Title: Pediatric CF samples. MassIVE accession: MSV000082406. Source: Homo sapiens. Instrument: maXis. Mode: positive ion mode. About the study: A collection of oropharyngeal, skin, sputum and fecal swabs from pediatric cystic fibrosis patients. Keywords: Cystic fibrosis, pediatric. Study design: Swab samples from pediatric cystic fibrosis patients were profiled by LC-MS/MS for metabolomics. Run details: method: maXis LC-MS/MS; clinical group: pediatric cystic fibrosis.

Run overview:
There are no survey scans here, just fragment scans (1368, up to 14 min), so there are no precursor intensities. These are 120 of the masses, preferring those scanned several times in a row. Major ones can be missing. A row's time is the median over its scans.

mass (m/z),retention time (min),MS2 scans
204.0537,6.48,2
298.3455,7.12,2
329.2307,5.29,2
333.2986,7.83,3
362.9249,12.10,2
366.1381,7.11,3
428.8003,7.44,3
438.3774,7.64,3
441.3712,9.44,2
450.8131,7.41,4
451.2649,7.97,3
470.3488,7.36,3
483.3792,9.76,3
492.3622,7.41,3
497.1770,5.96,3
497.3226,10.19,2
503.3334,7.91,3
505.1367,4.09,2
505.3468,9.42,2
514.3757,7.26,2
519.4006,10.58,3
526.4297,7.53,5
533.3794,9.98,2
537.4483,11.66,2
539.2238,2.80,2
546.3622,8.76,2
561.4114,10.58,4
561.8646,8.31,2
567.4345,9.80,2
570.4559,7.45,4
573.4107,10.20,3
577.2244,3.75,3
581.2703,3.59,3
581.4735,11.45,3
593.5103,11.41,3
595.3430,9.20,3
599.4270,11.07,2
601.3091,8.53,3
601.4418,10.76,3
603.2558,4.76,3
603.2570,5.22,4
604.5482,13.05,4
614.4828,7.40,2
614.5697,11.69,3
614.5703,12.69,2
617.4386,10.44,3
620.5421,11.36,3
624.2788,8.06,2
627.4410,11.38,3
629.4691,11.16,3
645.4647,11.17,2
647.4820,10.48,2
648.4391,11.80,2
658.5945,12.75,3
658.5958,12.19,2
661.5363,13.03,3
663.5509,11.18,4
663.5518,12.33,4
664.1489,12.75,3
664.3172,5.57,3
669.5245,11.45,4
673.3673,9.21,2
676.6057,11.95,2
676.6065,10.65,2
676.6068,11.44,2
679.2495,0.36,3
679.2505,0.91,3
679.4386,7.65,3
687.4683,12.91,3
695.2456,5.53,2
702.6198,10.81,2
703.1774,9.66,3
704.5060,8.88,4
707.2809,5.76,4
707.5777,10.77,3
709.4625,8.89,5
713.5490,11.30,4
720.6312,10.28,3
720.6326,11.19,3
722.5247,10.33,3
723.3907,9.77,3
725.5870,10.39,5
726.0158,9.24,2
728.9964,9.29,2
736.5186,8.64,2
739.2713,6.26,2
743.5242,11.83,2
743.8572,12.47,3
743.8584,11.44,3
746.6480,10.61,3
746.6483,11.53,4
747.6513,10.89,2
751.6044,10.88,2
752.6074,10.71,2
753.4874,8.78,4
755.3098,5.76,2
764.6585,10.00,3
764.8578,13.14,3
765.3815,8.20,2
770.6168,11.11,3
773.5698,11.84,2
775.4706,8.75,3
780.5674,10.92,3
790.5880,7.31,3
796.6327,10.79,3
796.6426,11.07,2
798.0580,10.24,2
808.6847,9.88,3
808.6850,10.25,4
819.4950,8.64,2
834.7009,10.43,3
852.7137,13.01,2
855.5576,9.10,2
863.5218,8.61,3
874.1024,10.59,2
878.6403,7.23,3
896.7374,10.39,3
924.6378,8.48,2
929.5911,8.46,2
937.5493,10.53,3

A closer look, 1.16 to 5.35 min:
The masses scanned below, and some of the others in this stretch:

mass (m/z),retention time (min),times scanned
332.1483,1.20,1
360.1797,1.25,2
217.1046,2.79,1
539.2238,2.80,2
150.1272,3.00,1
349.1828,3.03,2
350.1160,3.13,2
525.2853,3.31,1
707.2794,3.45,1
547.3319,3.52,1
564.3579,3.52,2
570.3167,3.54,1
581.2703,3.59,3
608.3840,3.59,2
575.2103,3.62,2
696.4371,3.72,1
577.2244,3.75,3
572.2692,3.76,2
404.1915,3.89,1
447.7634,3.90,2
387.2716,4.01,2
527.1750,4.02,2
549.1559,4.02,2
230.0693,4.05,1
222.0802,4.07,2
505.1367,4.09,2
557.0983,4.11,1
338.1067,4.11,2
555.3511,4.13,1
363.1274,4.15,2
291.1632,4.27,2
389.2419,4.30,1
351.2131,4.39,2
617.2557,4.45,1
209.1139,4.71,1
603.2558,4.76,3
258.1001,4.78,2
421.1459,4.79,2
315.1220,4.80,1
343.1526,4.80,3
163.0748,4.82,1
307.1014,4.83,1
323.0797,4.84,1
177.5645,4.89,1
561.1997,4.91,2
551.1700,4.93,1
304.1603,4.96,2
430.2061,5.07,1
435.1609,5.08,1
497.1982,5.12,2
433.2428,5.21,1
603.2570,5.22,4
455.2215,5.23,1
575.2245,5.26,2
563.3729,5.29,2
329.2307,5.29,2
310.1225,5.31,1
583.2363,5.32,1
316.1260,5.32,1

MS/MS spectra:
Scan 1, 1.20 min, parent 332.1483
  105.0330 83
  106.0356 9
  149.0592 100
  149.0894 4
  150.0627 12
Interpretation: The ion is C18H22NO5+. Another ion of the same compound would help confirm this. Estimated probability 0.96.
Assigned peaks: m/z 105.0330 C7H5O+; m/z 149.0592 C9H9O2+

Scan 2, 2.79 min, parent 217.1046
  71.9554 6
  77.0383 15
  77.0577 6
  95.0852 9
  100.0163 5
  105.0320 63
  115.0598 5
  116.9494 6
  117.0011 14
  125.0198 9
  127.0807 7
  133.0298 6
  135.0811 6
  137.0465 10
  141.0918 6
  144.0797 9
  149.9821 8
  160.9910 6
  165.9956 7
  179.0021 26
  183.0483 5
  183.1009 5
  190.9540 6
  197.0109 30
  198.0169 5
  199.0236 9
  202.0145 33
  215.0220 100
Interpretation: Small ions: 77.0383 C6H5+.

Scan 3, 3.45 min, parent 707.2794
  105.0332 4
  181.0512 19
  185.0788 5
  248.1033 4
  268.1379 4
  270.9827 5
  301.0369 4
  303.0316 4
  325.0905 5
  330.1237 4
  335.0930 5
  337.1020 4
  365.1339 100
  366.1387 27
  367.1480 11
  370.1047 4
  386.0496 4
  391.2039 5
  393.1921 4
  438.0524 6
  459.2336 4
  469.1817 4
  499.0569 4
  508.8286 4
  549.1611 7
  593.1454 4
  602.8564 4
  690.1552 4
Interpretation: Ranked ion formulas (unconfirmed): C37H43N2O12+ 0.09.

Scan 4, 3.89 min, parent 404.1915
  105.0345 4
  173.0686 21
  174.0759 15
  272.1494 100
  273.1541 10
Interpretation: Likely formula C19H25N5O5 ([M+H]+, ion C19H26N5O5+). Estimated probability 0.98.
Possible structures for C19H25N5O5 [M+H]+ (probability): CCCCCC(=O)Cc1cnc2c3ncn(C4OC(CO)C(O)C4O)c3ncn12 (in silico), p=22%; other, p=78%
Assigned peaks: m/z 174.0759 C7H12NO4+; m/z 272.1494 C14H18N5O+

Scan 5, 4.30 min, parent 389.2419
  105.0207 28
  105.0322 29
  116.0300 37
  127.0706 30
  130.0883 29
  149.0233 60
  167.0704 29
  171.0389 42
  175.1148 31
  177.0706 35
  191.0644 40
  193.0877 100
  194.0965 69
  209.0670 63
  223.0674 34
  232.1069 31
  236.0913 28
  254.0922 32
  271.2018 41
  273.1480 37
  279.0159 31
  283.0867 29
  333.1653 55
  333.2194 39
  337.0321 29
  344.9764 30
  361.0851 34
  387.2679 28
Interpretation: Small ions: 171.0389 C6H7N2O4+, 167.0704 C9H11O3+.

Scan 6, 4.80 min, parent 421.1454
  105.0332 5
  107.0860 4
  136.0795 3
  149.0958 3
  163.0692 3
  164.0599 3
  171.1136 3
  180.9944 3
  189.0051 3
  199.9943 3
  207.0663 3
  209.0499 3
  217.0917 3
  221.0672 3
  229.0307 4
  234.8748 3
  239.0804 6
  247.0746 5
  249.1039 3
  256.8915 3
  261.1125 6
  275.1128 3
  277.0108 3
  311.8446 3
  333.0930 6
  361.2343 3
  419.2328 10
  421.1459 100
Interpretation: Best ion formula, uncertain: C19H26NaO9+. Another ion of the same compound would help confirm this.

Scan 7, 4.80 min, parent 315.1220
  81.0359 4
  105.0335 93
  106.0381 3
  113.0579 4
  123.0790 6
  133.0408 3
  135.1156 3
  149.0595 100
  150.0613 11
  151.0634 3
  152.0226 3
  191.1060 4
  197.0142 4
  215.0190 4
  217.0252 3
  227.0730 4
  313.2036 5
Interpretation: Tentatively Diethylene glycol dibenzoate, O=C(OCCOCCOC(=O)c1ccccc1)c1ccccc1 (C18H18O5, [M+H]+). Estimated probability 0.68. Likely class: Benzene and substituted derivatives. A better scan would help confirm this.
Possible structures for C18H18O5 [M+H]+ (probability): Diethylene glycol dibenzoate, O=C(OCCOCCOC(=O)c1ccccc1)c1ccccc1, p=68%; other, p=32%
Assigned peaks: m/z 105.0335 C7H5O+; m/z 149.0595 C9H9O2+

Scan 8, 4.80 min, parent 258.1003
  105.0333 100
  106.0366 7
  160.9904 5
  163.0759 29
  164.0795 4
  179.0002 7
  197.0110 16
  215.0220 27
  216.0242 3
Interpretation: Reads as calcium adduct ion (CaC10H20NO4+). Estimated probability 0.52.

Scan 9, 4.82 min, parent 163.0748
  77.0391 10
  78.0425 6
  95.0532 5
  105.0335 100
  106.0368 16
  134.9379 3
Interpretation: The ion is C10H11O2+. Estimated probability 1.00.
Possible structures (probability): Allyl benzoate, C=CCOC(=O)c1ccccc1 as [M+H]+, p=13%; Benzoylacetone, CC(=O)CC(=O)c1ccccc1 as [M+H]+, p=11%; 3-hydroxypropyl benzoate, O=C(OCCCO)c1ccccc1 as [M+H-H2O]+, p=6%; other, p=70%
Assigned peaks: m/z 77.0391 C6H5+ (loss of C4H6O2); m/z 105.0335 C7H5O+ (loss of C3H6O)

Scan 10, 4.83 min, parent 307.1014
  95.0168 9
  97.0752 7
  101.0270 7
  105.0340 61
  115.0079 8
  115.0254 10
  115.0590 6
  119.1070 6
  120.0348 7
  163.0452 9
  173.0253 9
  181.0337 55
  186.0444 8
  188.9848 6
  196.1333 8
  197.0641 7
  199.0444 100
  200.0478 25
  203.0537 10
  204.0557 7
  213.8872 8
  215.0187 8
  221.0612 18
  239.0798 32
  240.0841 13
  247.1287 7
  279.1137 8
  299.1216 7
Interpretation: Small ions: 119.1070 C6H15O2+, 97.0752 C5H9N2+.

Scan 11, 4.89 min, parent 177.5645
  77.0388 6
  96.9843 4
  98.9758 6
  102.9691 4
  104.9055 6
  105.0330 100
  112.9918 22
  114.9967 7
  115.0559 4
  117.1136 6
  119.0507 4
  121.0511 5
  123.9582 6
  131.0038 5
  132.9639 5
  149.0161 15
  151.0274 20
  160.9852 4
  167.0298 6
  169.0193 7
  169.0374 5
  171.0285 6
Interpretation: Not annotated.

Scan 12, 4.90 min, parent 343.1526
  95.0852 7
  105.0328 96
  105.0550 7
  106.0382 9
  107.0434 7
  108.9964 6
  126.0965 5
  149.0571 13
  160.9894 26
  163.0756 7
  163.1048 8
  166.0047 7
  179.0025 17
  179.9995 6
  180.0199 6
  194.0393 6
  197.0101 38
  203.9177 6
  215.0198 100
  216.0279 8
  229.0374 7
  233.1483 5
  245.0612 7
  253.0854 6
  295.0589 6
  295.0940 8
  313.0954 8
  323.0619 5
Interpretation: Likely formula C20H22O5 ([M+H]+, ion C20H23O5+). Some main peaks are unassigned, so the spectrum may be mixed.

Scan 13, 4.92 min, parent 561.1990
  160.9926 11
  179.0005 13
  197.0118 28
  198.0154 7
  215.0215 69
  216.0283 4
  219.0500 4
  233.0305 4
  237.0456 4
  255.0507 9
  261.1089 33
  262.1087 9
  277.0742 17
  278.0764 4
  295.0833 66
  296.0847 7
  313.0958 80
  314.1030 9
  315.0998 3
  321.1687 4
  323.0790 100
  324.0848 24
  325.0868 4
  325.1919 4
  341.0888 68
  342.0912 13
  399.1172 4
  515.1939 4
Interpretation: Ranked ion formulas (unconfirmed): C26H33N4O8S+ 0.10.

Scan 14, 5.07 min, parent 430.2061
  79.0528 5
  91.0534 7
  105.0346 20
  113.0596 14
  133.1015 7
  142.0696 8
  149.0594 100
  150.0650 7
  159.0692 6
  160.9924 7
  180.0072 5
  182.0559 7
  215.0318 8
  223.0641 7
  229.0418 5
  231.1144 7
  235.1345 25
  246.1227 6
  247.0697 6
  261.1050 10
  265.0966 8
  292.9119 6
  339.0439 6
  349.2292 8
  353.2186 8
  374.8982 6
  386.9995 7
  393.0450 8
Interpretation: Best ion formula, uncertain: C20H32NO9+. Another ion of the same compound would help confirm this. Estimated probability 0.69.
Assigned peaks: m/z 91.0534 C7H7+; m/z 113.0596 C6H9O2+; m/z 133.1015 C10H13+; m/z 149.0594 C9H9O2+; m/z 235.1345 C17H17N+•

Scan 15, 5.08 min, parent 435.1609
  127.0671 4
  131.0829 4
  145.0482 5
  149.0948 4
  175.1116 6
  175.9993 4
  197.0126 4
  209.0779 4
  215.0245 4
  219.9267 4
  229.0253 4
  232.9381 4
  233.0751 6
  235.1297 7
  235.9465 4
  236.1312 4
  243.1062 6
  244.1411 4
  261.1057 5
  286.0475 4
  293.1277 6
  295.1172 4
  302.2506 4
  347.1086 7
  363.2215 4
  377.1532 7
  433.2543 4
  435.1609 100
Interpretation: Best ion formula, uncertain: C20H28NaO9+. A better scan would help confirm this.

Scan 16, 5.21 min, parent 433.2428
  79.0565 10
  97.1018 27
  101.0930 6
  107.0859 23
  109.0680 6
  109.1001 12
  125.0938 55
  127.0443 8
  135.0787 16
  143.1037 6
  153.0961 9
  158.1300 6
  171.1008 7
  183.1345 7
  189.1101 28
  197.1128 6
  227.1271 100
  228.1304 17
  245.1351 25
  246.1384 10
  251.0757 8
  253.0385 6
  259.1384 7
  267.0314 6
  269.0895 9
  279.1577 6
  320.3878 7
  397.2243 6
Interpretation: Best ion formula, uncertain: C21H37O9+.
Assigned peaks: m/z 97.1018 C7H13+; m/z 107.0859 C8H11+; m/z 109.1001 C8H13+; m/z 171.1008 C9H15O3+; m/z 227.1271 C12H19O4+; m/z 251.0757 C9H15O8+

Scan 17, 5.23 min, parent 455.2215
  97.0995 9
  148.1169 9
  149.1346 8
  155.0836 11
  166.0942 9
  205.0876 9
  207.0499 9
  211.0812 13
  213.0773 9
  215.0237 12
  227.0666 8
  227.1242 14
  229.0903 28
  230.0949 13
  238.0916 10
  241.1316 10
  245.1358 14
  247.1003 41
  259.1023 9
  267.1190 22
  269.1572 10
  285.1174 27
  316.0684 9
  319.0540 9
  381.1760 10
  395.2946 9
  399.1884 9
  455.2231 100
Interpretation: Best ion formula, uncertain: C21H36NaO9+. Another ion of the same compound would help confirm this.

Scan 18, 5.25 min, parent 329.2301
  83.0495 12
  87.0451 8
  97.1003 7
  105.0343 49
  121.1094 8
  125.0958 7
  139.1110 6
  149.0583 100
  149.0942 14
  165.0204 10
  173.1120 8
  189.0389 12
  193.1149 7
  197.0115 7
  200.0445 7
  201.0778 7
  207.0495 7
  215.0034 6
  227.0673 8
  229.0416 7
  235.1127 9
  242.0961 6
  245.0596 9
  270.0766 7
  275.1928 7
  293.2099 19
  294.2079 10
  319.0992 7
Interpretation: Best ion formula, uncertain: C18H33O5+. A better scan would help confirm this. Estimated probability 0.81.
Assigned peaks: m/z 83.0495 C5H7O+; m/z 97.1003 C7H13+; m/z 125.0958 C8H13O+; m/z 139.1110 C9H15O+; m/z 149.0583 C9H9O2+; m/z 293.2099 C18H29O3+ (loss of 2 H2O)

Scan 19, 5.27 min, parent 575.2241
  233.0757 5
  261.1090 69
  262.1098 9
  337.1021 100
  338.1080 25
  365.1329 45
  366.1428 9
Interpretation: Likely formula C31H36O9 ([M+Na]+, ion C31H36NaO9+). Estimated probability 0.77.
Assigned peaks: m/z 261.1090 C13H18NaO4+; m/z 337.1021 C18H18NaO5+

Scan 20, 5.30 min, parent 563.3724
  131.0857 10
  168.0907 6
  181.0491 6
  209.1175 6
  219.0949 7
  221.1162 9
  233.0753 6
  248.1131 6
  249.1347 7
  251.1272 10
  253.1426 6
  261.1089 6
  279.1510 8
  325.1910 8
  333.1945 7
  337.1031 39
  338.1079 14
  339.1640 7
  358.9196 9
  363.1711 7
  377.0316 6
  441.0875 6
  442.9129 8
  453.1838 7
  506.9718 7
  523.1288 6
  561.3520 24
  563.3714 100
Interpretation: Small ions: 131.0857 C10H11+.

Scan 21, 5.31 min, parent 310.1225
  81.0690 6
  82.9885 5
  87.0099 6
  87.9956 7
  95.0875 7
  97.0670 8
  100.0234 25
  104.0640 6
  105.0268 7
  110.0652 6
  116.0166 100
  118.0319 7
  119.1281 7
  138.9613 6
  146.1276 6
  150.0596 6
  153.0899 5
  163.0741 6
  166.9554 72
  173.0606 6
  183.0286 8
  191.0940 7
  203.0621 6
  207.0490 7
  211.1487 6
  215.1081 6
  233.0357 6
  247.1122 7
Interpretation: Small ions: 146.1276 C6H16N3O+, 119.1281 C4H15N4+, 81.0690 C6H9+.

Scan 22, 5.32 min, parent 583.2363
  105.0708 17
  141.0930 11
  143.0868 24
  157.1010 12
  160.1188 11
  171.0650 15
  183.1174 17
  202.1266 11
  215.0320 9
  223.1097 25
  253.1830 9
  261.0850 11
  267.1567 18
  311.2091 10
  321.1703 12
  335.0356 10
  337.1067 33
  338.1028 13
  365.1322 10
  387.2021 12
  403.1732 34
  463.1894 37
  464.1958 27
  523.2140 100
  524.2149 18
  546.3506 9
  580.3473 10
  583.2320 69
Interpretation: Best ion formula, uncertain: C26H40NaO13+. A better scan would help confirm this.

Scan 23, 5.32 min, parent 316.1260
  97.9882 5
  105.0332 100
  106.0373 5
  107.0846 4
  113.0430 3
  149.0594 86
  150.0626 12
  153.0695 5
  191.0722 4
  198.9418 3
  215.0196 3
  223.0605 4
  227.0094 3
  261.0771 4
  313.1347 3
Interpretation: Tentatively Diethylene glycol dibenzoate, O=C(OCCOCCOC(=O)c1ccccc1)c1ccccc1 (C18H18O5, [M+H]+). Estimated probability 0.64. Likely class: Benzene and substituted derivatives. What was isolated is the M+1 isotope of that ion.

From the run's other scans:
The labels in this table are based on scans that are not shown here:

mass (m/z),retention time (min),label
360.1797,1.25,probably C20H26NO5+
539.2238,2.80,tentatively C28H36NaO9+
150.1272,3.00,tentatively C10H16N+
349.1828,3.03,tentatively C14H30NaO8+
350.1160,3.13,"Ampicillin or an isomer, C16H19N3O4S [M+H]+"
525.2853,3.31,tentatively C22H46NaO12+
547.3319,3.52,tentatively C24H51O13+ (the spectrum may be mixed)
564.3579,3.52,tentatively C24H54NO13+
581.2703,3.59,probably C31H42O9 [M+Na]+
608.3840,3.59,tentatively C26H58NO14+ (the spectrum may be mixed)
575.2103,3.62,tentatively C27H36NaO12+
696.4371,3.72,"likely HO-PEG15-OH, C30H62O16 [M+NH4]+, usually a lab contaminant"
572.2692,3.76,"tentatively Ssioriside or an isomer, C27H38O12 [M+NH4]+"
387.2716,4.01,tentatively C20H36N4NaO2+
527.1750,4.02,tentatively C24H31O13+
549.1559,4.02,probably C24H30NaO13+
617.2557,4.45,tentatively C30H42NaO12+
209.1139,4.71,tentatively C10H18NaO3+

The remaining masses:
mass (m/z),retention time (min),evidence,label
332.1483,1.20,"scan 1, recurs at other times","probably C18H22NO5+ (perhaps background, or a peak's tail)"
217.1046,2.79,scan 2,unlabelled
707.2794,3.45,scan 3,unlabelled
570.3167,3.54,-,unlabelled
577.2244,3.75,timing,probably [M+Na]+ of the molecule that gives 572.2692 (tentatively Ssioriside or an isomer)
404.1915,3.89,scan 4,probably C19H25N5O5 [M+H]+
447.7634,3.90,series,"probably an ethoxylated polymer, in a series 44.026 Da apart in neutral mass"
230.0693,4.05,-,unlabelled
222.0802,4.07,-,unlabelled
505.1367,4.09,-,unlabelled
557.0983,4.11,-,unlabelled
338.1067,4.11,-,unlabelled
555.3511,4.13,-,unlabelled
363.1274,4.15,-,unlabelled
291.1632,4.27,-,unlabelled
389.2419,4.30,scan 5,unlabelled
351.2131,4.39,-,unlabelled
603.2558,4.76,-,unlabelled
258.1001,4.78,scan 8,probably a calcium adduct ion
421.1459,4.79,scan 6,tentatively C19H26NaO9+
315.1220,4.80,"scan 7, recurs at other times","tentatively Diethylene glycol dibenzoate, C18H18O5 [M+H]+, usually a lab contaminant (perhaps background, or a peak's tail)"
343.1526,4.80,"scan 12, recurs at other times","probably C20H22O5 [M+H]+ (the spectrum may be mixed) (perhaps background, or a peak's tail)"
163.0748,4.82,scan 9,C10H11O2+
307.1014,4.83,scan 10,unlabelled
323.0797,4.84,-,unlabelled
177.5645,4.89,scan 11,unlabelled
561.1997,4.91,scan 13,unlabelled
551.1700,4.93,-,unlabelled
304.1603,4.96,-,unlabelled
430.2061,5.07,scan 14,tentatively C20H32NO9+
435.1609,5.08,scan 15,tentatively C20H28NaO9+
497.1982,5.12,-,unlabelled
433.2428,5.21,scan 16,tentatively C21H37O9+
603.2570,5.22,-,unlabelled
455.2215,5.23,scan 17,tentatively C21H36NaO9+
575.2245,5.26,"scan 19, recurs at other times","probably C31H36O9 [M+Na]+ (perhaps background, or a peak's tail)"
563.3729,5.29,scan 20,unlabelled
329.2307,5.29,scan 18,tentatively C18H33O5+
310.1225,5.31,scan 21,unlabelled
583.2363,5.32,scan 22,tentatively C26H40NaO13+
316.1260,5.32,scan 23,perhaps an isotope peak of C18H19O5+

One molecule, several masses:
- At 3.76 min, 2 masses probably come from one molecule, tentatively Ssioriside or an isomer (C27H38O12): 572.2692 [M+NH4]+ and 577.2244 [M+Na]+.